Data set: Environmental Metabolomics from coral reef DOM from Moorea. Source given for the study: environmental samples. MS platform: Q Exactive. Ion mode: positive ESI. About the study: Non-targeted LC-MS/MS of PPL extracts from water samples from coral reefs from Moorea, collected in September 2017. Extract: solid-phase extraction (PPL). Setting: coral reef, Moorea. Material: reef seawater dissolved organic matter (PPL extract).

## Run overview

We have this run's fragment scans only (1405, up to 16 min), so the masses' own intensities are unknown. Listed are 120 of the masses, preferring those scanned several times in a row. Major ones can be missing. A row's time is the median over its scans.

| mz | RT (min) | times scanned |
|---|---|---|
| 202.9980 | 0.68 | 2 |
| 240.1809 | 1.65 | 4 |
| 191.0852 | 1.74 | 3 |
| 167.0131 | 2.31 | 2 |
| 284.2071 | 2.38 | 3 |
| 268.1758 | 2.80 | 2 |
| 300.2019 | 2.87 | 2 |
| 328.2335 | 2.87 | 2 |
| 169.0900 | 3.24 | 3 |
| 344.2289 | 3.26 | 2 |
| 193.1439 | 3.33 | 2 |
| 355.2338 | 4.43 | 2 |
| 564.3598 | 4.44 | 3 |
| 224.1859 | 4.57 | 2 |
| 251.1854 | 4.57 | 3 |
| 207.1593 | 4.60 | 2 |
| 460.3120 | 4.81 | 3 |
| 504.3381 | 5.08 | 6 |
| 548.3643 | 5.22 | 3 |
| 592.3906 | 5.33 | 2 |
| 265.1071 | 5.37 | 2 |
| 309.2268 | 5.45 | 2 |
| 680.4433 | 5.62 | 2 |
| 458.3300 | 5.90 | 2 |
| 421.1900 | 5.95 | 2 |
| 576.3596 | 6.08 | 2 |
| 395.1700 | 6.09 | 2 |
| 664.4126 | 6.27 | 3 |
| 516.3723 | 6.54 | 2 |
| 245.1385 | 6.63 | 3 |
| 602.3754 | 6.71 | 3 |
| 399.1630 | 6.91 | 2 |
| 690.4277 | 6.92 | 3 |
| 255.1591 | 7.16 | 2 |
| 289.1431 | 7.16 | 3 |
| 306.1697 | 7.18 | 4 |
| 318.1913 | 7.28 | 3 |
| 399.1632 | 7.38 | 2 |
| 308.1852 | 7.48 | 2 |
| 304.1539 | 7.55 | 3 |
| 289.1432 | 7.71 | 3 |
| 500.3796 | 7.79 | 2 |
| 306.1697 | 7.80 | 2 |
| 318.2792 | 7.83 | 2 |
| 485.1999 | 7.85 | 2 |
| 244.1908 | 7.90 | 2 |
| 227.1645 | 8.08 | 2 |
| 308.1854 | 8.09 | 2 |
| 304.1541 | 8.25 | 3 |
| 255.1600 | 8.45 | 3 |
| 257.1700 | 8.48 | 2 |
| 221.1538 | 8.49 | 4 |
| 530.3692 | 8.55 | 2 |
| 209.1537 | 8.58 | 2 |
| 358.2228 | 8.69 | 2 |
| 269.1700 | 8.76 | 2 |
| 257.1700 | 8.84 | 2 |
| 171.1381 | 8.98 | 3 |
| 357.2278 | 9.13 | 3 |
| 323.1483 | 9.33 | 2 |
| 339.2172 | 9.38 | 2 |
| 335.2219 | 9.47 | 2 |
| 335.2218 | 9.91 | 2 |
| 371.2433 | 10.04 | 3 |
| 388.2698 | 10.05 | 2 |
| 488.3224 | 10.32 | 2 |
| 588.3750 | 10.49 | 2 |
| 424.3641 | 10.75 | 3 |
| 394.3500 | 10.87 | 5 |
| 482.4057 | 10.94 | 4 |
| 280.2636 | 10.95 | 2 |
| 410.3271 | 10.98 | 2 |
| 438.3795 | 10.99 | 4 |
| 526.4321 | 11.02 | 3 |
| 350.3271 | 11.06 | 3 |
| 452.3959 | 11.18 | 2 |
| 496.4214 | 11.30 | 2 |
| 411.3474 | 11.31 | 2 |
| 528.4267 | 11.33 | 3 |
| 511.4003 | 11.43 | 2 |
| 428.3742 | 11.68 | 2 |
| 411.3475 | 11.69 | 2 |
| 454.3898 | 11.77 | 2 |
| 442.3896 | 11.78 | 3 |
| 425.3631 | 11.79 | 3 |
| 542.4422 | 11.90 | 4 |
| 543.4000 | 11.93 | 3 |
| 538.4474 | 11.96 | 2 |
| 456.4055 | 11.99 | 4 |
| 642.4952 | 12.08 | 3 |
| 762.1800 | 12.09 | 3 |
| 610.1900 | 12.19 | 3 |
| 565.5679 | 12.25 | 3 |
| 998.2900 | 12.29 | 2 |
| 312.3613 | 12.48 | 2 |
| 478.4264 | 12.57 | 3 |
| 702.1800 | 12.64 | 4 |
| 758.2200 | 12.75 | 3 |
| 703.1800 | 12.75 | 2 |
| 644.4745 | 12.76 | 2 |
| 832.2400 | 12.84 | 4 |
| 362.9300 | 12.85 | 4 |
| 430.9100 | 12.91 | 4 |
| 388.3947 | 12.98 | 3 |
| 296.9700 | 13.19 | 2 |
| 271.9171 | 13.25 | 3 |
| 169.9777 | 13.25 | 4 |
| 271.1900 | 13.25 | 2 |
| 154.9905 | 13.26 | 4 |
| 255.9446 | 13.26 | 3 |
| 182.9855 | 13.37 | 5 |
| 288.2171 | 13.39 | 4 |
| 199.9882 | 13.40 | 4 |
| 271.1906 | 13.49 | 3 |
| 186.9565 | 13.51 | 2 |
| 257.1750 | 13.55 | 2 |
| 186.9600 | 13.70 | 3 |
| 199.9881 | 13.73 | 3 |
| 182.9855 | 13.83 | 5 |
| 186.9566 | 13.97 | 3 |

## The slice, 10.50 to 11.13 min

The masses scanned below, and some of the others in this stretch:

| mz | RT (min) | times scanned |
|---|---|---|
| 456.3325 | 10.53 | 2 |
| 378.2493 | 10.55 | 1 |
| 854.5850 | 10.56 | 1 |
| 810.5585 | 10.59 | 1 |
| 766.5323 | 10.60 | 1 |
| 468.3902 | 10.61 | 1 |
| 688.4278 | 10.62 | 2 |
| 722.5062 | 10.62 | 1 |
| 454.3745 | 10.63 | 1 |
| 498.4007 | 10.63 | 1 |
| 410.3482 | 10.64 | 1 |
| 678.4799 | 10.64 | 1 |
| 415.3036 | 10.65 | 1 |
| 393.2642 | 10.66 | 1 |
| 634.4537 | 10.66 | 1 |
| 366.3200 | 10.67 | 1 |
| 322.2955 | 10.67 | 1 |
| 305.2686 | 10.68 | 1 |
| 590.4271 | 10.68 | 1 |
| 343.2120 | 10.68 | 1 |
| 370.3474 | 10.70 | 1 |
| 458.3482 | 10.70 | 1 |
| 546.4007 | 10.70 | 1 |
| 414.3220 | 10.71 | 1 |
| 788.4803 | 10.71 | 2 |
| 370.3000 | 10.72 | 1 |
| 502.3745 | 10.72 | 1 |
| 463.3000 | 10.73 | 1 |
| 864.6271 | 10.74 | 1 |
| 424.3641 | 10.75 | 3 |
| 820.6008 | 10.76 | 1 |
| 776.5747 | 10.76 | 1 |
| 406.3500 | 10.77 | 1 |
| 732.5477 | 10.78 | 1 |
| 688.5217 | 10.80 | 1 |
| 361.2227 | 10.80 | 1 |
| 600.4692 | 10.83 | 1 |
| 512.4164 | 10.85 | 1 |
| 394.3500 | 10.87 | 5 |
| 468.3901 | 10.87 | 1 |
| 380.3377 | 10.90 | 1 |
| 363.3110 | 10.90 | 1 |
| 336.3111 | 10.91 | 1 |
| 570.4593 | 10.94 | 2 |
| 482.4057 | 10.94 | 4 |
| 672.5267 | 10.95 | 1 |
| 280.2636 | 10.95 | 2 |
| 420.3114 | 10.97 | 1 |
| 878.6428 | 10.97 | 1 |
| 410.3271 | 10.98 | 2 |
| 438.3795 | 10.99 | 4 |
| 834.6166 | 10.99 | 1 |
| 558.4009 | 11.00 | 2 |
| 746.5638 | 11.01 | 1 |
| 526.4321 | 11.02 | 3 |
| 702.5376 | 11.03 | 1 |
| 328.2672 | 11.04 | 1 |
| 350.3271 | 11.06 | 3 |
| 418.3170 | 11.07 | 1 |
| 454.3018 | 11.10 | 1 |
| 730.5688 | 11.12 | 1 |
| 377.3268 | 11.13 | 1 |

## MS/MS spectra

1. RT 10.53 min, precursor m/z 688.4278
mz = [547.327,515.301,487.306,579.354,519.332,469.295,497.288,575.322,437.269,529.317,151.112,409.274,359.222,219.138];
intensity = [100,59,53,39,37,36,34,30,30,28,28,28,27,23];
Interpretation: By mass alone: 151.112 C10H15O+.

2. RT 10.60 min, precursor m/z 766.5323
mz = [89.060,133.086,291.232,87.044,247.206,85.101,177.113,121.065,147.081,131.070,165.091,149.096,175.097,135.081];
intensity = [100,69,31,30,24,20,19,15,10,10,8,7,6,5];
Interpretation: Tentatively CCCCCCCCCc1ccc(OCCOCCOCCOCCOCCOCCOCCOCCOCCOCCOCCOCCO)cc1 or a related isomer (C39H72O13, [M+NH4]+). (p = 0.52).
Peak formulas, by exact mass: 85.101 C6H13+; 87.044 C4H7O2+; 89.060 C4H9O2+; 121.065 C8H9O+; 131.070 C6H11O3+; 133.086 C6H13O3+; 135.081 C9H11O+; 147.081 C10H11O+; 149.096 C10H13O+; 165.091 C10H13O2+; 175.097 C8H15O4+; 177.113 C8H17O4+; 247.206 C17H27O+; 291.232 C19H31O2+
Structure candidates for C39H72O13 [M+NH4]+, most likely first: 33% CCCCCCCCCc1ccc(OCCOCCOCCOCCOCCOCCOCCOCCOCCOCCOCCOCCO)cc1; 4% CCCCCCC(C)(C)c1ccc(OCCOCCOCCOCCOCCOCCOCCOCCOCCOCCOCCOCCO)cc1; 63% other

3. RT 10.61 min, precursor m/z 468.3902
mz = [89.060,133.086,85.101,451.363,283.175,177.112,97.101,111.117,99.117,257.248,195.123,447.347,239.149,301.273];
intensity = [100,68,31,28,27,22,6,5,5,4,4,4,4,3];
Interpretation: Ion C24H54NO7+, likely [M+NH4]+ of C24H50O7; structure open. (p = 0.82).
Peak formulas, by exact mass: 85.101 C6H13+; 97.101 C7H13+; 99.117 C7H15+; 111.117 C8H15+; 195.123 C8H19O5+; 257.248 C16H33O2+; 283.175 C12H27O7+; 451.363 C24H51O7+ (loss of NH3)
Structure candidates for C24H50O7 [M+NH4]+, most likely first: 38% Hexaethylene glycol monododecyl ether, CCCCCCCCCCCCOCCOCCOCCOCCOCCOCCO; 5% CCCCCCCCCCC(C)OCCOCCOCCOCCOCCOCCO (in silico); 57% other

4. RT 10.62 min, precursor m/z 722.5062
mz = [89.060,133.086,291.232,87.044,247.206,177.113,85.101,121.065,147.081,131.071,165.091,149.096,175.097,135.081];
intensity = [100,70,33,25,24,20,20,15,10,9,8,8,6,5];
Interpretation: Tentatively CCCCCCCCCc1ccc(OCCOCCOCCOCCOCCOCCOCCOCCOCCOCCOCCO)cc1 or a related isomer (C37H68O12, [M+NH4]+). (p = 0.52).
Peak formulas, by exact mass: 85.101 C6H13+; 87.044 C4H7O2+; 89.060 C4H9O2+; 121.065 C8H9O+; 131.071 C6H11O3+; 133.086 C6H13O3+; 135.081 C9H11O+; 147.081 C10H11O+; 149.096 C10H13O+; 165.091 C10H13O2+; 175.097 C8H15O4+; 177.113 C8H17O4+; 247.206 C17H27O+; 291.232 C19H31O2+
Structure candidates for C37H68O12 [M+NH4]+, most likely first: 37% CCCCCCCCCc1ccc(OCCOCCOCCOCCOCCOCCOCCOCCOCCOCCOCCO)cc1; 11% CCCCCCC(C)(C)c1ccc(OCCOCCOCCOCCOCCOCCOCCOCCOCCOCCOCCO)cc1; 6% CCC(C)CCC(CC)c1ccc(OCCOCCOCCOCCOCCOCCOCCOCCOCCOCCOCCO)cc1; 46% other

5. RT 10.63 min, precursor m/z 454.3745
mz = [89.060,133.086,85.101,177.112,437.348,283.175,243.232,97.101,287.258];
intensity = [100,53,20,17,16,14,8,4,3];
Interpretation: Tentatively CCCCCCCCCCCOCCOCCOCCOCCOCCOCCO or a related isomer (C23H48O7, [M+NH4]+). (p = 0.66).
Peak formulas, by exact mass: 85.101 C6H13+; 89.060 C4H9O2+; 133.086 C6H13O3+; 177.112 C8H17O4+; 243.232 C15H31O2+; 283.175 C12H27O7+; 437.348 C23H49O7+ (loss of NH3)

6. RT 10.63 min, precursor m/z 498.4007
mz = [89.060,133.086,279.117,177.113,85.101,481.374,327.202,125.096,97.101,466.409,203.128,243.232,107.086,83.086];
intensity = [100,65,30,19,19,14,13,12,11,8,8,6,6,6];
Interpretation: Tentatively CCCCCCCCCCCOCCOCCOCCOCCOCCOCCOCCO or a related isomer (C25H52O8, [M+NH4]+). (p = 0.53).
Peak formulas, by exact mass: 83.086 C6H11+; 85.101 C6H13+; 89.060 C4H9O2+; 97.101 C7H13+; 107.086 C8H11+; 125.096 C8H13O+; 133.086 C6H13O3+; 177.113 C8H17O4+; 203.128 C10H19O4+; 243.232 C15H31O2+; 327.202 C14H31O8+; 481.374 C25H53O8+ (loss of NH3)

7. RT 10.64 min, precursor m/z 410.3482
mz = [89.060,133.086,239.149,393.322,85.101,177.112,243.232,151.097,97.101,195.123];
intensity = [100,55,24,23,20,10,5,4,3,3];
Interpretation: Tentatively 2-[2-[2-[2-(2-undecoxyethoxy)ethoxy]ethoxy]ethoxy]ethanol, CCCCCCCCCCCOCCOCCOCCOCCOCCO or a related isomer (C21H44O6, [M+NH4]+). (p = 0.66).
Peak formulas, by exact mass: 85.101 C6H13+; 151.097 C6H15O4+; 239.149 C10H23O6+; 393.322 C21H45O6+ (loss of NH3)

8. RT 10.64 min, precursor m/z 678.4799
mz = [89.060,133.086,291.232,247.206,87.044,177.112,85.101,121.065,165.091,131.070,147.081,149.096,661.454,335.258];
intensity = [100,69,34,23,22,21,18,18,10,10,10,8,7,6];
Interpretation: Tentatively CCCCCCCCCc1ccc(OCCOCCOCCOCCOCCOCCOCCOCCOCCOCCO)cc1 or a related isomer (C35H64O11, [M+NH4]+). (p = 0.52).
Peak formulas, by exact mass: 85.101 C6H13+; 87.044 C4H7O2+; 89.060 C4H9O2+; 121.065 C8H9O+; 131.070 C6H11O3+; 133.086 C6H13O3+; 147.081 C10H11O+; 149.096 C10H13O+; 165.091 C10H13O2+; 177.112 C8H17O4+; 247.206 C17H27O+; 291.232 C19H31O2+; 335.258 C21H35O3+; 661.454 C35H65O11+ (loss of NH3)
Structure candidates for C35H64O11 [M+NH4]+, most likely first: 18% CCCCCCCCCc1ccc(OCCOCCOCCOCCOCCOCCOCCOCCOCCOCCO)cc1; 14% CCCCCCC(C)(C)c1ccc(OCCOCCOCCOCCOCCOCCOCCOCCOCCOCCO)cc1; 6% CC(C)CC(C)CC(C)c1ccc(OCCOCCOCCOCCOCCOCCOCCOCCOCCOCCO)cc1; 62% other

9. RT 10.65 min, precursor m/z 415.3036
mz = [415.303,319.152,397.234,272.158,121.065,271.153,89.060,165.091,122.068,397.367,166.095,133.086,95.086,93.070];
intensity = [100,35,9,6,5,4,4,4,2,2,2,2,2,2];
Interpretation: Elutes with scan 7, and the two masses fit one molecule, C21H44O6, as [M+NH4]+ there and [M+Na]+ here. The ion is then C21H44NaO6+.

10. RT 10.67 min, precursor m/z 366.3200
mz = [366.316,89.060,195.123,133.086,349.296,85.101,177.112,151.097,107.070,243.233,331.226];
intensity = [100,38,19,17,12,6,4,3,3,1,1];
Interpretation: By mass alone: 151.097 C6H15O4+, 133.086 C6H13O3+, 107.070 C4H11O3+, 89.060 C4H9O2+, 85.101 C6H13+. Possible markers: 133.086 (polyethylene glycol unit), 89.060 (polyethylene glycol unit).

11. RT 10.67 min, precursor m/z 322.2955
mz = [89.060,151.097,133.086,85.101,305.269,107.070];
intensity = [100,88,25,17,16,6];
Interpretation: Tentatively 2-[2-(2-undecoxyethoxy)ethoxy]ethanol, CCCCCCCCCCCOCCOCCOCCO or a related isomer (C17H36O4, [M+NH4]+). (p = 0.69).
Peak formulas, by exact mass: 85.101 C6H13+; 107.070 C4H11O3+; 151.097 C6H15O4+; 305.269 C17H37O4+ (loss of NH3)

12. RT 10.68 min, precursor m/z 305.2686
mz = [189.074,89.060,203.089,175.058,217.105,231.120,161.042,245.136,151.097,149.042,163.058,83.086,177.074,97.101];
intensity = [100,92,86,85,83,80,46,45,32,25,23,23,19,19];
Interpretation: Comes out with scan 11, and together they fit one molecule, C17H36O4, as [M+NH4]+ there and [M+H]+ here. That would make the ion C17H37O4+.

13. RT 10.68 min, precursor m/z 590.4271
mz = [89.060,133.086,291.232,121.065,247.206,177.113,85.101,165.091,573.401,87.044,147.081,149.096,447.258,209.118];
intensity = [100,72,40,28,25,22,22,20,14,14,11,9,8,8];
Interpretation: Tentatively CCCCCCCCCc1ccc(OCCOCCOCCOCCOCCOCCOCCOCCO)cc1 or a related isomer (C31H56O9, [M+NH4]+). (p = 0.52). Likely class: Phenol ethers.
Peak formulas, by exact mass: 85.101 C6H13+; 87.044 C4H7O2+; 121.065 C8H9O+; 147.081 C10H11O+; 149.096 C10H13O+; 165.091 C10H13O2+; 209.118 C12H17O3+; 247.206 C17H27O+; 291.232 C19H31O2+; 447.258 C22H39O9+; 573.401 C31H57O9+ (loss of NH3)
Structure candidates for C31H56O9 [M+NH4]+, most likely first: 30% CCCCCCCCCc1ccc(OCCOCCOCCOCCOCCOCCOCCOCCO)cc1; 20% CCCCCCC(C)(C)c1ccc(OCCOCCOCCOCCOCCOCCOCCOCCO)cc1; 50% other

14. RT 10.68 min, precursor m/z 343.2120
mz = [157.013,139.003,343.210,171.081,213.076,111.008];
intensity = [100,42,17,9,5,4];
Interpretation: Tentatively tributyl (Z)-prop-1-ene-1,2,3-tricarboxylate, CCCCOC(=O)C=C(CC(=O)OCCCC)C(=O)OCCCC or a related isomer (C18H30O6, [M+H]+). (p = 0.52).
Peak formulas, by exact mass: 157.013 C6H5O5+; 171.081 C12H11O+; 213.076 C10H13O5+; 343.210 precursor

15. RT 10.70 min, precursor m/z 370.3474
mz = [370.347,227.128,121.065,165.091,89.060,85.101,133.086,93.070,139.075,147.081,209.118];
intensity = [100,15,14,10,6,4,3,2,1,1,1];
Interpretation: By mass alone: 133.086 C6H13O3+, 121.065 C8H9O+, 93.070 C7H9+, 89.060 C4H9O2+, 85.101 C6H13+. Possible markers: 133.086 (polyethylene glycol unit), 89.060 (polyethylene glycol unit).

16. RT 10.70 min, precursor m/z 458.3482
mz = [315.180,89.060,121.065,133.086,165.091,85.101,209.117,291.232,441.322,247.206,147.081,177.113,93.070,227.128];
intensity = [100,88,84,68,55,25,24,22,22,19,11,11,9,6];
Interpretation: Ion C25H48NO6+, likely [M+NH4]+ of C25H44O6; structure open. (p = 1.00).
Peak formulas, by exact mass: 85.101 C6H13+; 93.070 C7H9+; 121.065 C8H9O+; 147.081 C10H11O+; 165.091 C10H13O2+; 209.117 C12H17O3+; 227.128 C12H19O4+; 247.206 C17H27O+; 315.180 C16H27O6+; 441.322 C25H45O6+ (loss of NH3)
Structure candidates for C25H44O6 [M+NH4]+, most likely first: 28% CCCCCCC(C)(C)c1ccc(OCCOCCOCCOCCOCCO)cc1; 14% CCCCCCCCCc1ccc(OCCOCCOCCOCCOCCO)cc1; 58% other

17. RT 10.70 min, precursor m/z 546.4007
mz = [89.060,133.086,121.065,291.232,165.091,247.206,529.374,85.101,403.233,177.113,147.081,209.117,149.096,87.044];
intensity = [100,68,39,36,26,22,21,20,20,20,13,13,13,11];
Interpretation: Tentatively CCCCCCCCCc1ccc(OCCOCCOCCOCCOCCOCCOCCO)cc1 or a related isomer (C29H52O8, [M+NH4]+). (p = 0.52).
Peak formulas, by exact mass: 85.101 C6H13+; 87.044 C4H7O2+; 121.065 C8H9O+; 147.081 C10H11O+; 149.096 C10H13O+; 165.091 C10H13O2+; 209.117 C12H17O3+; 247.206 C17H27O+; 291.232 C19H31O2+; 403.233 C20H35O8+; 529.374 C29H53O8+ (loss of NH3)
Structure candidates for C29H52O8 [M+NH4]+, most likely first: 22% CCCCCCCCCc1ccc(OCCOCCOCCOCCOCCOCCOCCO)cc1; 18% CCCCCCC(C)(C)c1ccc(OCCOCCOCCOCCOCCOCCOCCO)cc1; 60% other

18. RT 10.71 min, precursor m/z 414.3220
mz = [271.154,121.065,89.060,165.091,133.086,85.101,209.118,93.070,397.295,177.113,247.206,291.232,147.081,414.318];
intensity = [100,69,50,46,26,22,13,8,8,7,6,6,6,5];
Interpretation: Ion C23H44NO5+, likely [M+NH4]+ of C23H40O5; structure open. (p = 1.00).
Peak formulas, by exact mass: 85.101 C6H13+; 93.070 C7H9+; 121.065 C8H9O+; 147.081 C10H11O+; 165.091 C10H13O2+; 209.118 C12H17O3+; 271.154 C14H23O5+; 397.295 C23H41O5+ (loss of NH3); 414.318 precursor

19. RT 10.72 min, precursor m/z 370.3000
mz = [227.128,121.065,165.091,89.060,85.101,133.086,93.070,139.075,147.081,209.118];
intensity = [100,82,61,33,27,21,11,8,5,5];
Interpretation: By mass alone: 133.086 C6H13O3+, 121.065 C8H9O+, 93.070 C7H9+, 89.060 C4H9O2+, 85.101 C6H13+. Possible markers: 133.086 (polyethylene glycol unit), 89.060 (polyethylene glycol unit).

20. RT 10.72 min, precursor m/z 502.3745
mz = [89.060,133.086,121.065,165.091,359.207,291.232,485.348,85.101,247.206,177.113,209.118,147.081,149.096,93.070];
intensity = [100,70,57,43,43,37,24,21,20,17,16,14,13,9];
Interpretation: Ion C27H52NO7+, likely [M+NH4]+ of C27H48O7; structure open. (p = 1.00).
Peak formulas, by exact mass: 85.101 C6H13+; 93.070 C7H9+; 121.065 C8H9O+; 147.081 C10H11O+; 149.096 C10H13O+; 165.091 C10H13O2+; 209.118 C12H17O3+; 247.206 C17H27O+; 359.207 C18H31O7+; 485.348 C27H49O7+ (loss of NH3)
Structure candidates for C27H48O7 [M+NH4]+, most likely first: 21% CCCCCCC(C)(C)c1ccc(OCCOCCOCCOCCOCCOCCO)cc1; 14% CCCCCCCCCc1ccc(OCCOCCOCCOCCOCCOCCO)cc1; 65% other

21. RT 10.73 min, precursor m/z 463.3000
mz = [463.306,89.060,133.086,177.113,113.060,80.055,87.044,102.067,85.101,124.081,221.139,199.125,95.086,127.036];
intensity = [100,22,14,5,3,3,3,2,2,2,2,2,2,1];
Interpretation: By mass alone: 133.086 C6H13O3+, 113.060 C6H9O2+, 95.086 C7H11+, 89.060 C4H9O2+, 87.044 C4H7O2+, 85.101 C6H13+. Possible markers: 133.086 (polyethylene glycol unit), 89.060 (polyethylene glycol unit).

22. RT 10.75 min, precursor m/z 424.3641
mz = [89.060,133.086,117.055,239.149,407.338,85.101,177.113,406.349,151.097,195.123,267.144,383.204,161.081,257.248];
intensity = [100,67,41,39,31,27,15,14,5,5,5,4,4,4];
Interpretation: [M+NH4]+ of C22H46O6; probably Laureth-5, CCCCCCCCCCCCOCCOCCOCCOCCOCCO or a near isomer. (p = 0.80).
Peak formulas, by exact mass: 85.101 C6H13+; 117.055 C5H9O3+; 151.097 C6H15O4+; 195.123 C8H19O5+; 239.149 C10H23O6+; 407.338 C22H47O6+ (loss of NH3)

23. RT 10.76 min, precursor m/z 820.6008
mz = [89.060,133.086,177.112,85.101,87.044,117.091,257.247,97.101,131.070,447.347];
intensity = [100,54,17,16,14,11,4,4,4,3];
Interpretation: Tentatively CCCCCCCCCCCCOCCOCCOCCOCCOCCOCCOCCOCCOCCOCCOCCOCCOCCOCCO or a related isomer (C40H82O15, [M+NH4]+). (p = 0.56).
Peak formulas, by exact mass: 85.101 C6H13+; 87.044 C4H7O2+; 89.060 C4H9O2+; 97.101 C7H13+; 117.091 C6H13O2+; 133.086 C6H13O3+; 177.112 C8H17O4+; 257.247 C16H33O2+

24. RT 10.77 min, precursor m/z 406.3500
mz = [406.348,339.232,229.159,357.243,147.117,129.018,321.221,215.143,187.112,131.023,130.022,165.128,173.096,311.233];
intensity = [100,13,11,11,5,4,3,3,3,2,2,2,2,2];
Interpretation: By mass alone: 165.128 C11H17O+, 147.117 C11H15+, 129.018 C5H5O4+.

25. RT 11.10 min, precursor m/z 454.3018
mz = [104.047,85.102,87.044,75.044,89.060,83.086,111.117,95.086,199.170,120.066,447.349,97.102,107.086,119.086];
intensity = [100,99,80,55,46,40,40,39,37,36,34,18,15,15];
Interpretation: Formula candidates: C21H44NO9+ 0.77. The first would be C21H40O9 as [M+NH4]+. Under C21H44NO9+: assigned ions: 199.170 C12H23O2+, 119.086 C9H11+, 111.117 C8H15+, 107.086 C8H11+, 97.102 C7H13+, 95.086 C7H11+, 89.060 C4H9O2+, 87.044 C4H7O2+, 85.102 C6H13+, 83.086 C6H11+, 75.044 C3H7O2+.

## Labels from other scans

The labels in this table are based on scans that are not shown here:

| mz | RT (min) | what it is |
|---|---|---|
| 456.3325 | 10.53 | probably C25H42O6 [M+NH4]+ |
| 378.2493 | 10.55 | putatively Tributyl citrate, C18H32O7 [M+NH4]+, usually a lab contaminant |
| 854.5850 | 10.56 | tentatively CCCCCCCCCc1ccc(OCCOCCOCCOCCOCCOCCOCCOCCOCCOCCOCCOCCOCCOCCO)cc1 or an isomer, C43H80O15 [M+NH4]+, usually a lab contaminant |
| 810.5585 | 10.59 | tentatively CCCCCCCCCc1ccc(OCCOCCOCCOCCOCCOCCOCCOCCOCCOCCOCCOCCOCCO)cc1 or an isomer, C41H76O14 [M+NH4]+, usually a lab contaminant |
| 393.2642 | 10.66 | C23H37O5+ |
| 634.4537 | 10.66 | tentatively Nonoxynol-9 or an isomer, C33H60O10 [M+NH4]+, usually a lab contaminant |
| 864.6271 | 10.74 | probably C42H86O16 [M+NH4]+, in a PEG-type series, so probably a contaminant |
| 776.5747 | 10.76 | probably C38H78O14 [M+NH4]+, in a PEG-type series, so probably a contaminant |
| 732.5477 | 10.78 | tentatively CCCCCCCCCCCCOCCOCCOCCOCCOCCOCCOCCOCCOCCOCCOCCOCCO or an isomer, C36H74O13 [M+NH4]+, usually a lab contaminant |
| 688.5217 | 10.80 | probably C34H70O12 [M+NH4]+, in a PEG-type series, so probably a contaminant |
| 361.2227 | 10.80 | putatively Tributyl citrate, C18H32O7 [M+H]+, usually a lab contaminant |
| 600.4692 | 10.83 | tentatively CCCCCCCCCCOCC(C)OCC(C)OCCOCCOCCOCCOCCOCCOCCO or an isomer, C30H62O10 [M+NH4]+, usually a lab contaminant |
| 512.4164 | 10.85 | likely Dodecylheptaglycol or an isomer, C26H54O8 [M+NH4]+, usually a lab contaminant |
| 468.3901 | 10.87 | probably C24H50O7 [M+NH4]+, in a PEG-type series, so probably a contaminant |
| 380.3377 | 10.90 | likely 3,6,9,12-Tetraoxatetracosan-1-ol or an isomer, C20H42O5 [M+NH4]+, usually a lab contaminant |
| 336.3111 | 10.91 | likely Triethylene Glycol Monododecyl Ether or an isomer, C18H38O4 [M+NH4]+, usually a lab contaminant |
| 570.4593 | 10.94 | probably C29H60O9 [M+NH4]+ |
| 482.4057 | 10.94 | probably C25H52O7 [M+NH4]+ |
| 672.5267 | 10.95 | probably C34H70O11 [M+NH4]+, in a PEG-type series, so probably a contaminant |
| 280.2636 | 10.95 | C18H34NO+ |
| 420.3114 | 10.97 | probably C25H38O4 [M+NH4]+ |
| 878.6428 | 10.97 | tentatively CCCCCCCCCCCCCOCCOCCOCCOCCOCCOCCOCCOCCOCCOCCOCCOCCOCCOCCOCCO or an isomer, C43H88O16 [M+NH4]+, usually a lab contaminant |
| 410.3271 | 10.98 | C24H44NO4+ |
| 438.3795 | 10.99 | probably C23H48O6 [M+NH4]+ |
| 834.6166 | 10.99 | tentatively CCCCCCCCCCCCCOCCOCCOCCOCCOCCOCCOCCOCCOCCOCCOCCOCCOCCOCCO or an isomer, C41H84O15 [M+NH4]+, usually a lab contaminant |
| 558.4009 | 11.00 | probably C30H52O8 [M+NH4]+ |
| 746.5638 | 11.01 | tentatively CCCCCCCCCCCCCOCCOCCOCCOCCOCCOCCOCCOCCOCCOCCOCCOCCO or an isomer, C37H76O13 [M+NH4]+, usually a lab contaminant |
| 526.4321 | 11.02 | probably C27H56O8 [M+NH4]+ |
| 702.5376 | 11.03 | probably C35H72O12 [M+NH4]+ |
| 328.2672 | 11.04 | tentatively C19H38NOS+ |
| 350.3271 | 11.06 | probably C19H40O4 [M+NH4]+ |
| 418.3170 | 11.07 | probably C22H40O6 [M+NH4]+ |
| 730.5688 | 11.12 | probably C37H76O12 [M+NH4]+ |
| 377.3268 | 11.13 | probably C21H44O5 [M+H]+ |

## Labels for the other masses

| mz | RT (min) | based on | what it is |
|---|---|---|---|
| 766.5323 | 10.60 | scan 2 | tentatively CCCCCCCCCc1ccc(OCCOCCOCCOCCOCCOCCOCCOCCOCCOCCOCCOCCO)cc1 or an isomer, C39H72O13 [M+NH4]+, usually a lab contaminant |
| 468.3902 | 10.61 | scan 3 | probably C24H50O7 [M+NH4]+, in a PEG-type series, so probably a contaminant |
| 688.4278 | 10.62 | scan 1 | unknown |
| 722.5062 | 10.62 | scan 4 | tentatively CCCCCCCCCc1ccc(OCCOCCOCCOCCOCCOCCOCCOCCOCCOCCOCCO)cc1 or an isomer, C37H68O12 [M+NH4]+, usually a lab contaminant |
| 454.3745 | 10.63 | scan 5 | tentatively CCCCCCCCCCCOCCOCCOCCOCCOCCOCCO or an isomer, C23H48O7 [M+NH4]+, usually a lab contaminant |
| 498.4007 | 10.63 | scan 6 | tentatively CCCCCCCCCCCOCCOCCOCCOCCOCCOCCOCCO or an isomer, C25H52O8 [M+NH4]+, usually a lab contaminant |
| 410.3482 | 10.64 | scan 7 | tentatively 2-[2-[2-[2-(2-undecoxyethoxy)ethoxy]ethoxy]ethoxy]ethanol or an isomer, C21H44O6 [M+NH4]+, usually a lab contaminant |
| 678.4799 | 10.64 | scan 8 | tentatively CCCCCCCCCc1ccc(OCCOCCOCCOCCOCCOCCOCCOCCOCCOCCO)cc1 or an isomer, C35H64O11 [M+NH4]+, usually a lab contaminant |
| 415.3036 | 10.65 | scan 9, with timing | probably [M+Na]+ of the molecule that gives 410.3482 (C21H44O6), usually a lab contaminant |
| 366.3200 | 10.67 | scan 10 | unknown |
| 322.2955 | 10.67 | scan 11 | tentatively 2-[2-(2-undecoxyethoxy)ethoxy]ethanol or an isomer, C17H36O4 [M+NH4]+, usually a lab contaminant |
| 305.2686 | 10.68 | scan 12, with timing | probably [M+H]+ of the molecule that gives 322.2955 (tentatively 2-[2-(2-undecoxyethoxy)ethoxy]ethanol or an isomer), usually a lab contaminant |
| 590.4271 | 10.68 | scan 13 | tentatively CCCCCCCCCc1ccc(OCCOCCOCCOCCOCCOCCOCCOCCO)cc1 or an isomer, C31H56O9 [M+NH4]+, usually a lab contaminant |
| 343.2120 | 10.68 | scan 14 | tentatively tributyl (Z)-prop-1-ene-1,2,3-tricarboxylate or an isomer, C18H30O6 [M+H]+, usually a lab contaminant |
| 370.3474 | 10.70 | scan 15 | unknown |
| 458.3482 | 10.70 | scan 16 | probably C25H44O6 [M+NH4]+, in a PEG-type series, so probably a contaminant |
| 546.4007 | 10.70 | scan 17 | tentatively CCCCCCCCCc1ccc(OCCOCCOCCOCCOCCOCCOCCO)cc1 or an isomer, C29H52O8 [M+NH4]+, usually a lab contaminant |
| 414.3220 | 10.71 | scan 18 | probably C23H40O5 [M+NH4]+, in a PEG-type series, so probably a contaminant |
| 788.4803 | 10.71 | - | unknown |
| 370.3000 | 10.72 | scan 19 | unknown |
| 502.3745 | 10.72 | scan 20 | probably C27H48O7 [M+NH4]+, in a PEG-type series, so probably a contaminant |
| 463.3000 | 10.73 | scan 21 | unknown |
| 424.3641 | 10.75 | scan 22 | likely Laureth-5 or an isomer, C22H46O6 [M+NH4]+, usually a lab contaminant |
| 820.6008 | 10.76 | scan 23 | tentatively CCCCCCCCCCCCOCCOCCOCCOCCOCCOCCOCCOCCOCCOCCOCCOCCOCCOCCO or an isomer, C40H82O15 [M+NH4]+, usually a lab contaminant |
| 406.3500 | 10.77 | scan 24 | unknown |
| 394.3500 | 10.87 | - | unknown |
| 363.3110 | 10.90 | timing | probably [M+H]+ of the molecule that gives 380.3377 (likely 3,6,9,12-Tetraoxatetracosan-1-ol or an isomer), usually a lab contaminant |
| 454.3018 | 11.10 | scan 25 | unknown |

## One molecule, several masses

- At 10.64 min, 2 masses probably come from one molecule, tentatively 2-[2-[2-[2-(2-undecoxyethoxy)ethoxy]ethoxy]ethoxy]ethanol or an isomer (C21H44O6), usually a lab contaminant: 410.3482 [M+NH4]+ and 415.3036 [M+Na]+.
- At 10.67 min, 2 masses probably come from one molecule, tentatively 2-[2-(2-undecoxyethoxy)ethoxy]ethanol or an isomer (C17H36O4), usually a lab contaminant: 322.2955 [M+NH4]+ and 305.2686 [M+H]+.
- At 10.90 min, 2 masses probably come from one molecule, likely 3,6,9,12-Tetraoxatetracosan-1-ol or an isomer (C20H42O5), usually a lab contaminant: 380.3377 [M+NH4]+ and 363.3110 [M+H]+.